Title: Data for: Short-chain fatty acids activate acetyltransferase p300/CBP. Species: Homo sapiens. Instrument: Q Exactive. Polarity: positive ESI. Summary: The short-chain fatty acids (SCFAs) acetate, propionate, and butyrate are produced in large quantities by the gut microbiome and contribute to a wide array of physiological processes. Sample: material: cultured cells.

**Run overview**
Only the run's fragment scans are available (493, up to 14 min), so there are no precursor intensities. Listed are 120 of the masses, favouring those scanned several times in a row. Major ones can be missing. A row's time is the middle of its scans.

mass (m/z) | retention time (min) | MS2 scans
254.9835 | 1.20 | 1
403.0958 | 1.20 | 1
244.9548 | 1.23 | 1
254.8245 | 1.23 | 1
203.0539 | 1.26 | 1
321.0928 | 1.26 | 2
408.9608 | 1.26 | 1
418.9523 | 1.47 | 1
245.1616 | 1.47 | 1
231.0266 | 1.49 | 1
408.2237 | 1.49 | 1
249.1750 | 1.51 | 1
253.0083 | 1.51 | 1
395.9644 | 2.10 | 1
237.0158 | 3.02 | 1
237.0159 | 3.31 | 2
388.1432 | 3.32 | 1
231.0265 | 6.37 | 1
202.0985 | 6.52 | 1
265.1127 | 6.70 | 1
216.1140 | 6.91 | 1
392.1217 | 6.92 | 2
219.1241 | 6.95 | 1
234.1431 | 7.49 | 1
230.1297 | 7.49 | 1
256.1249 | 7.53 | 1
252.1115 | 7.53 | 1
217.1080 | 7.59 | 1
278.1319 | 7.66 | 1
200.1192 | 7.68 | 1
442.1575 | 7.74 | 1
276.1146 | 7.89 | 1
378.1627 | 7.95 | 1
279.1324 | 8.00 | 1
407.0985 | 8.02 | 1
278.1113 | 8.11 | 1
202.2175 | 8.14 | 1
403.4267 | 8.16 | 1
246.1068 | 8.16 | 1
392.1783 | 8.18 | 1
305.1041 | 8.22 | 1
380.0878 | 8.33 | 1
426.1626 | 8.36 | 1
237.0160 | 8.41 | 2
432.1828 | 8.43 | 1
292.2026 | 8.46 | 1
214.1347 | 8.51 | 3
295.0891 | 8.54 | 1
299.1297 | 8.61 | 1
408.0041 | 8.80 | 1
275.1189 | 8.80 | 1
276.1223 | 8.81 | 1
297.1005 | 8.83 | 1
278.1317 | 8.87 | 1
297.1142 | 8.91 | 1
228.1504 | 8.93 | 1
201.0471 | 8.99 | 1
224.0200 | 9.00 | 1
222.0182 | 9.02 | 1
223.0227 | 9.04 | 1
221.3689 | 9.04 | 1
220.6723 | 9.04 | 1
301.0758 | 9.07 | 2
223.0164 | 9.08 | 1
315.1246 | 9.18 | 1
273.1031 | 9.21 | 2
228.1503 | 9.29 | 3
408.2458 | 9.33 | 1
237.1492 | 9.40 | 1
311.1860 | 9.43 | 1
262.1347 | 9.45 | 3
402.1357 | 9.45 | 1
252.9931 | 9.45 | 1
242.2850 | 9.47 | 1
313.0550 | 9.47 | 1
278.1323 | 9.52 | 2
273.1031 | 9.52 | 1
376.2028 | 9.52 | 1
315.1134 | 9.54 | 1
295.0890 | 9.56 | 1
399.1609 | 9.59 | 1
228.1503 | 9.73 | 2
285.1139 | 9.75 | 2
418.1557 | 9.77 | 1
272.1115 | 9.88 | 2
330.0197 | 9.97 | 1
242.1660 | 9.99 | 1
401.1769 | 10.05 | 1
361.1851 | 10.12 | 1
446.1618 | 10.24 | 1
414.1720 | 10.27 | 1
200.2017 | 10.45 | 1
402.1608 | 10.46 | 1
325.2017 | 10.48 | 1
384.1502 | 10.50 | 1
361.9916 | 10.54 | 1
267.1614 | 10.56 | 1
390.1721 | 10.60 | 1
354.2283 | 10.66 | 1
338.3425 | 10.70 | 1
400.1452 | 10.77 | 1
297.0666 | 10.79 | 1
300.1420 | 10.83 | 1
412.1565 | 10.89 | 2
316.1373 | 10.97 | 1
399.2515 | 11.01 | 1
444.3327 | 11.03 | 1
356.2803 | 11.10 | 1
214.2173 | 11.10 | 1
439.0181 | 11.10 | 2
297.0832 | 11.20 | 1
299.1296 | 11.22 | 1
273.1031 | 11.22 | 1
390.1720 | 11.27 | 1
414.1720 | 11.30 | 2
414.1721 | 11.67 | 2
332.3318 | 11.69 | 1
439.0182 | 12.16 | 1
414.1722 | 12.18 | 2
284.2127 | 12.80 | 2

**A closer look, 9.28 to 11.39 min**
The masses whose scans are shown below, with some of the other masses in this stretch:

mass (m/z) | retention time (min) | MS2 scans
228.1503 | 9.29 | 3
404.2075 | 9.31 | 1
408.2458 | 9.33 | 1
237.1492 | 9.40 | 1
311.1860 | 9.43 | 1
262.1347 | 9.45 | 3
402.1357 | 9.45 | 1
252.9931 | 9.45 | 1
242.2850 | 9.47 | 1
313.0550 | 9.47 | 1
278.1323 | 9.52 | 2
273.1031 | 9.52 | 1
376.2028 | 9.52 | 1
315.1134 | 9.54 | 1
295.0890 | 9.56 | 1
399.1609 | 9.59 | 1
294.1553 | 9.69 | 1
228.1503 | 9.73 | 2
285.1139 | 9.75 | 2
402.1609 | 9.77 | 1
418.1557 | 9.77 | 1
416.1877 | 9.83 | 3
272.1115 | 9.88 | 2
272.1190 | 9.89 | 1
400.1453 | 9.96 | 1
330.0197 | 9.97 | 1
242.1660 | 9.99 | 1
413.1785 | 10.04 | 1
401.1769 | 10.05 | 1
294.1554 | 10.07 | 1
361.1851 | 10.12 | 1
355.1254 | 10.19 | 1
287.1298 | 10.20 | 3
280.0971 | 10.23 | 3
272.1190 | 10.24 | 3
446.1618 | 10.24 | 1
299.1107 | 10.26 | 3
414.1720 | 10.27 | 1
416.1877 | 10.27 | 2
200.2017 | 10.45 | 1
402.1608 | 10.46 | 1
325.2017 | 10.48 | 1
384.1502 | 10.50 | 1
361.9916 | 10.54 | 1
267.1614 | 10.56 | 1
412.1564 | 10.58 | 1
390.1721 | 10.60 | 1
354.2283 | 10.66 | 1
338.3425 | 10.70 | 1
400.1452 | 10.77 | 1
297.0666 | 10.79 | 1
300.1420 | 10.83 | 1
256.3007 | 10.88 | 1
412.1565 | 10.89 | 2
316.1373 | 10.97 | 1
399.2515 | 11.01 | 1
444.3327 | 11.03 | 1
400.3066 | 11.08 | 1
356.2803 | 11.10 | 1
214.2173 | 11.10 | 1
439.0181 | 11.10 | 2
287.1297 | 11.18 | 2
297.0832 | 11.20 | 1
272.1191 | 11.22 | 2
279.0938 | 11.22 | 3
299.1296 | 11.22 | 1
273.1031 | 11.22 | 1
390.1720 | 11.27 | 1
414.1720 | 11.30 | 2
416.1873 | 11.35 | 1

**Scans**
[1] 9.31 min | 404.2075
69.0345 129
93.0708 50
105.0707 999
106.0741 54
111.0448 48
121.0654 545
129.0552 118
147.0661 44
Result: C22H30NO6+; most likely C22H26O6 as [M+NH4]+. No structure assigned. Estimated probability 0.96.
Possible structures for C22H26O6 [M+NH4]+ (probability): Cc1ccc(C2OC3COC(c4ccc(C)cc4)OC3C(C(O)CO)O2)cc1 47%; Cc1ccc(C2OCC(C(O)C(O)C3COC(c4ccc(C)cc4)O3)O2)cc1 9%; Cc1ccccc1C1OC2COC(c3ccccc3C)OC2C(C(O)CO)O1 4%; Cc1ccc(C2OCC(C3OC(c4ccc(C)cc4)OC3C(O)CO)O2)cc1 3%; something else 37%

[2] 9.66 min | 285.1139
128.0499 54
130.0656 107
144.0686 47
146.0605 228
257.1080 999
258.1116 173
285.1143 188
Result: Ion formula probably C18H13N4+.

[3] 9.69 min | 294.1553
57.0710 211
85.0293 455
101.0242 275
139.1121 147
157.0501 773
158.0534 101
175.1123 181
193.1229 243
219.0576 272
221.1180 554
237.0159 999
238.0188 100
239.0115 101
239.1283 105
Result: C12H24NO7+; most likely C12H20O7 as [M+NH4]+. No structure assigned. Some main peaks are unassigned, so the spectrum may be mixed.

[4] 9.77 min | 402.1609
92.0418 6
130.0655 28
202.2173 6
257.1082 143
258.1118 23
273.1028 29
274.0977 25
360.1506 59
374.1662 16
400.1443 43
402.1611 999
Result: Precursor loses CO to 374.1662, C2H2O to 360.1506. Fragments with one fitting formula: 130.0655 C9H8N+. No formula scored well. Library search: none.

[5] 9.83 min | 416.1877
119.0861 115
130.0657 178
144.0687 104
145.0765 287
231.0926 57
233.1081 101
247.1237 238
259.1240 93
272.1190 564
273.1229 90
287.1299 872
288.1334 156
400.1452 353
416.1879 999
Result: Fragments with one fitting formula: 145.0765 C9H9N2+, 130.0657 C9H8N+, 119.0861 C9H11+. No formula scored well. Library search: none.

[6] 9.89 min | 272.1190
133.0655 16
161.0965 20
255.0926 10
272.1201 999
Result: Precursor loses NH3 to 255.0926. Composition C18H14N3+; not identified further. A better scan would help confirm this.

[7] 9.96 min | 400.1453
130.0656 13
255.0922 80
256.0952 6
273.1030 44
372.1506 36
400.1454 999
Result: Precursor loses CO to 372.1506. Fragments with one fitting formula: 130.0656 C9H8N+. Ranked ion formulas (unconfirmed): C27H18N3O+, score 0.16. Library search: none.

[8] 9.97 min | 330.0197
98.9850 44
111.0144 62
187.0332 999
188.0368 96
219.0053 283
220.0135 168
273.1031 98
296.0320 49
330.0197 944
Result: Ion formula probably C15H12N3S3+. Estimated probability 0.66.

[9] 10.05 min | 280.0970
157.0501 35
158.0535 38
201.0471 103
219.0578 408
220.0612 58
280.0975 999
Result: Ion formula probably C18H16OP+. The selected precursor is its M+1 isotope peak.

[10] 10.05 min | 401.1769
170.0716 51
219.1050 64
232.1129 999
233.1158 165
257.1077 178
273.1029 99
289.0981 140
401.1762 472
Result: Fragments with one fitting formula: 170.0716 C10H8N3+. Ranked ion formulas (unconfirmed): C19H25N6O2S+, score 0.45. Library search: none.

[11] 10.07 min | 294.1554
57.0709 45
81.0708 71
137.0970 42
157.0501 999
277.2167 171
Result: Fragment formulas: 157.0501 C7H9O4+, 81.0708 C6H9+, 57.0709 C4H9+. Likely Triethyl citrate, CCOC(=O)CC(O)(CC(=O)OCC)C(=O)OCC (C12H20O7, [M+NH4]+). Estimated probability 0.90.
Possible structures for C12H20O7 [M+NH4]+ (probability): Triethyl citrate, CCOC(=O)CC(O)(CC(=O)OCC)C(=O)OCC 90%; something else 10%

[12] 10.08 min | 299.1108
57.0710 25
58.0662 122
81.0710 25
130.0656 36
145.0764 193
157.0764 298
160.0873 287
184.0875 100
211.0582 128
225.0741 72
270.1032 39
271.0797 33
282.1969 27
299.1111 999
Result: Precursor loses C2H4 to 271.0797. Ion formula probably C12H20NaO7+.

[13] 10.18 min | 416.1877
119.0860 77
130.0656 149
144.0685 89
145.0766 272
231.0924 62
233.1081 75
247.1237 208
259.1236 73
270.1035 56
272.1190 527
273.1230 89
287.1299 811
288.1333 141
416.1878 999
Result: Fragments with one fitting formula: 145.0766 C9H9N2+, 130.0656 C9H8N+, 119.0860 C9H11+. No formula scored well. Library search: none.

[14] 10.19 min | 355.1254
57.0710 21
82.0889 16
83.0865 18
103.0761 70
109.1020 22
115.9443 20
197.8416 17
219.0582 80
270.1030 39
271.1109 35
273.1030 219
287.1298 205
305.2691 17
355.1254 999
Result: Fragments with one fitting formula: 109.1020 C8H13+, 103.0761 C5H11O2+. No formula scored well. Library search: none.

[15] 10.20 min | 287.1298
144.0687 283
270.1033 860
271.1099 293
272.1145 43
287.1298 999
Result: Precursor loses NH3 to 270.1033. Ion formula probably C18H15N4+. Estimated probability 0.67.
Possible structures for C18H14N4 [M+H]+ (probability): Nc1ccc(-c2ccc(N)c3cccnc23)c2ncccc12 (in silico) 11%; something else 89%

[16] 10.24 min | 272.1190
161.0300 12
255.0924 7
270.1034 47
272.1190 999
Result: Precursor loses NH3 to 255.0924. C18H14N3+; most likely C18H13N3 as [M+H]+. No structure assigned.

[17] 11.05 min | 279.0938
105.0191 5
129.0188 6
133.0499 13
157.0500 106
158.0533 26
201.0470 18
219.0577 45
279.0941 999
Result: Precursor loses C6H6 to 201.0470. Ion formula probably C18H16OP+.

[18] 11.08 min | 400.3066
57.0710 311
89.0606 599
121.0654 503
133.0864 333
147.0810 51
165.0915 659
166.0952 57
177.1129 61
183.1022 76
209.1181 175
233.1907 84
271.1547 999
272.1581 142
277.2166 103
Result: Peaks explained: 271.1547 C14H23O5+, 165.0915 C10H13O2+, 121.0654 C8H9O+, 57.0710 C4H9+. Likely Triton X-45(n=4), CC(C)(C)CC(C)(C)c1ccc(OCCOCCOCCOCCO)cc1 (C22H38O5, [M+NH4]+). Estimated probability 0.79. Likely class: Benzene and substituted derivatives.
Possible structures for C22H38O5 [M+NH4]+ (probability): Triton X-45(n=4), CC(C)(C)CC(C)(C)c1ccc(OCCOCCOCCOCCO)cc1 79%; something else 21%

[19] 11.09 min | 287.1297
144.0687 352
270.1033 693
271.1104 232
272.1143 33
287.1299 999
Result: Precursor loses NH3 to 270.1033. Ion formula probably C18H15N4+. Estimated probability 0.67.

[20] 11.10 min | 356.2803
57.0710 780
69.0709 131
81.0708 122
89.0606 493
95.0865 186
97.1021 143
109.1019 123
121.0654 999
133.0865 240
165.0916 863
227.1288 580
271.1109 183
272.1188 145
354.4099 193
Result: Peaks explained: 165.0916 C10H13O2+, 121.0654 C8H9O+. C20H38NO4+; most likely C20H34O4 as [M+NH4]+. No structure assigned. Estimated probability 0.97.
Possible structures for C20H34O4 [M+NH4]+ (probability): CC(C)(C)CC(C)(C)c1ccc(OCCOCCOCCO)cc1 44%; 2-[2-[2-(2,6-ditert-butylphenoxy)ethoxy]ethoxy]ethanol, CC(C)(C)c1cccc(C(C)(C)C)c1OCCOCCOCCO 6%; something else 50%

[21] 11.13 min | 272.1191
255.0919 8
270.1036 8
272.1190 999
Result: Precursor loses NH3 to 255.0919. C18H14N3+; most likely C18H13N3 as [M+H]+. No structure assigned.

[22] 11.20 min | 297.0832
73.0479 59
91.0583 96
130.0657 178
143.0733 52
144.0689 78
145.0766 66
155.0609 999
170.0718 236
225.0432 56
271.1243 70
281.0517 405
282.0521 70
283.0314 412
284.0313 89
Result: Fragments with one fitting formula: 145.0766 C9H9N2+, 130.0657 C9H8N+. No formula scored well. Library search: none.

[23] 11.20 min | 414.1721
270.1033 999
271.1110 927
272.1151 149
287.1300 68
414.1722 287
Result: No formula scored well. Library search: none.

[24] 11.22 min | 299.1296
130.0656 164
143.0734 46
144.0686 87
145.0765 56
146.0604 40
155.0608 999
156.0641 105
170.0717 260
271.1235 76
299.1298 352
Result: Fragments with one fitting formula: 145.0765 C9H9N2+, 130.0656 C9H8N+. Ranked ion formulas (unconfirmed): C11H19N6O2S+, score 0.29. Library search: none.

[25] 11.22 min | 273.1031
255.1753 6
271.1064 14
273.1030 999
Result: Ion formula probably C18H13N2O+. A better scan would help confirm this.

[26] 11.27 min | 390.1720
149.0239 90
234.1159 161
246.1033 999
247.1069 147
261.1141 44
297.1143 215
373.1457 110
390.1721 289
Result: Precursor loses NH3 to 373.1457. Peaks explained: 373.1457 C25H17N4+, 297.1143 C19H13N4+, 261.1141 C16H13N4+, 246.1033 C16H12N3+. Ion formula probably C25H20N5+. Estimated probability 0.66.

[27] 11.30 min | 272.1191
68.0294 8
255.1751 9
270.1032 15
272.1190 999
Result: Composition C18H14N3+; not identified further. A better scan would help confirm this.

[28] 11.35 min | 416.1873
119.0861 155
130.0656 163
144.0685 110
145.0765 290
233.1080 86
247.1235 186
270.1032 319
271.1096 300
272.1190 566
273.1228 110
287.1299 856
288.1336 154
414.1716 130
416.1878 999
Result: Fragments with one fitting formula: 145.0765 C9H9N2+, 130.0656 C9H8N+, 119.0861 C9H11+. No formula scored well. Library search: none.

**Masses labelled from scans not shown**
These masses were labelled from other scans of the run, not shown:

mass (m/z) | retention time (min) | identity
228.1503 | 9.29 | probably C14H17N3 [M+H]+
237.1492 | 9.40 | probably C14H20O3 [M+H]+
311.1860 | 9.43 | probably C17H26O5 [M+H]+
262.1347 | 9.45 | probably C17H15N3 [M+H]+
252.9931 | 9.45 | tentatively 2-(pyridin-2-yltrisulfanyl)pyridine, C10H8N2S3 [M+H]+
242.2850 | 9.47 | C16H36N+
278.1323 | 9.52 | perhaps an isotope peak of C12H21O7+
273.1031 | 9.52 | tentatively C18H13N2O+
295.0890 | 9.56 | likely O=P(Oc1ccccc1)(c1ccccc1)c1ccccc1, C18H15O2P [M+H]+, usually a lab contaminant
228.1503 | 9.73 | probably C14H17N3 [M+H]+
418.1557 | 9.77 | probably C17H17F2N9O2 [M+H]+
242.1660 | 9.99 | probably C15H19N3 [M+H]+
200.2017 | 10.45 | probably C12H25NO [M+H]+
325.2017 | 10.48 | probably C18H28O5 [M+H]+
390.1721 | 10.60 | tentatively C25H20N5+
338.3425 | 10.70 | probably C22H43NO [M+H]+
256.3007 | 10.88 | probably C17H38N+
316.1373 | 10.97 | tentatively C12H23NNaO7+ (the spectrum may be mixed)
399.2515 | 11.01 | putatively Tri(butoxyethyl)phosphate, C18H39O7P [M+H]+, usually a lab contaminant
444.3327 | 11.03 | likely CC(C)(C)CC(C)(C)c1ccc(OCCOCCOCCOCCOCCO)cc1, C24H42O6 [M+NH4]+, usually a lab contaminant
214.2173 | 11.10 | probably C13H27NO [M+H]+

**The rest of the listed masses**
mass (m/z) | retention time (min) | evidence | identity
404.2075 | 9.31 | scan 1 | probably C22H26O6 [M+NH4]+
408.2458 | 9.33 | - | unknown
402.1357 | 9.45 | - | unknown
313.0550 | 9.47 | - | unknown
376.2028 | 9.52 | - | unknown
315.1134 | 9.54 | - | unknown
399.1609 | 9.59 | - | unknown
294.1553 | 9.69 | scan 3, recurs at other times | probably C12H20O7 [M+NH4]+ (the spectrum may be mixed) (perhaps background, or a peak's tail)
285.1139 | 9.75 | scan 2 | tentatively C18H13N4+
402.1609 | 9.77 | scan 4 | unknown
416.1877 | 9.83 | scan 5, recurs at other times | unknown (perhaps background, or a peak's tail)
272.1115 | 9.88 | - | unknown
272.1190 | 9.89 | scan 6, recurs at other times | probably C18H14N3+ (perhaps background, or a peak's tail)
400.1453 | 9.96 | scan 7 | unknown
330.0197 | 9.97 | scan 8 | tentatively C15H12N3S3+
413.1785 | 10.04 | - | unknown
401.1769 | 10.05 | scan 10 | unknown
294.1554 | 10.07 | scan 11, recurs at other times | likely Triethyl citrate, C12H20O7 [M+NH4]+, usually a lab contaminant (perhaps background, or a peak's tail)
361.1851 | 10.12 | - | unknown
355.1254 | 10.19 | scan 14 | unknown
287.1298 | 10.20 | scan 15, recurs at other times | tentatively C18H15N4+ (perhaps background, or a peak's tail)
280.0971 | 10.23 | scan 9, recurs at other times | perhaps an isotope peak of C18H16OP+ (perhaps background, or a peak's tail)
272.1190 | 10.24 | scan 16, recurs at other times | probably C18H13N3 [M+H]+ (perhaps background, or a peak's tail)
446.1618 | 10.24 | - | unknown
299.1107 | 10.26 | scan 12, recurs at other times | tentatively C12H20NaO7+ (perhaps background, or a peak's tail)
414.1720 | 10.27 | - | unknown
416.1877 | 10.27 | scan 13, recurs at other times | unknown (perhaps background, or a peak's tail)
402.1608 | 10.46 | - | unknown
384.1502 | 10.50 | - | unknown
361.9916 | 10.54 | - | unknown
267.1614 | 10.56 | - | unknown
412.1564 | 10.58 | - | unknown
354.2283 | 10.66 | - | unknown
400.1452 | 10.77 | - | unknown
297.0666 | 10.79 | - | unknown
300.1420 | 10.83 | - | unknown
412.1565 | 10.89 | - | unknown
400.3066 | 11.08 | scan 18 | likely Triton X-45(n=4), C22H38O5 [M+NH4]+, usually a lab contaminant
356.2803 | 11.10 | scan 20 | probably C20H34O4 [M+NH4]+
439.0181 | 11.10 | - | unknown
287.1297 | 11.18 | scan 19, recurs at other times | tentatively C18H15N4+ (perhaps background, or a peak's tail)
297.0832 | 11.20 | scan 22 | unknown
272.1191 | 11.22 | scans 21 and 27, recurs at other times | probably C18H13N3 [M+H]+ (perhaps background, or a peak's tail)
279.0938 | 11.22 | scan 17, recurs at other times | tentatively C18H16OP+ (perhaps background, or a peak's tail)
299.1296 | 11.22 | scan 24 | unknown
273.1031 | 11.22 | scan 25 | tentatively C18H13N2O+
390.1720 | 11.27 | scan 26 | tentatively C25H20N5+
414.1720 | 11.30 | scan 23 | unknown
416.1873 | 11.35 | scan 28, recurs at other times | unknown (perhaps background, or a peak's tail)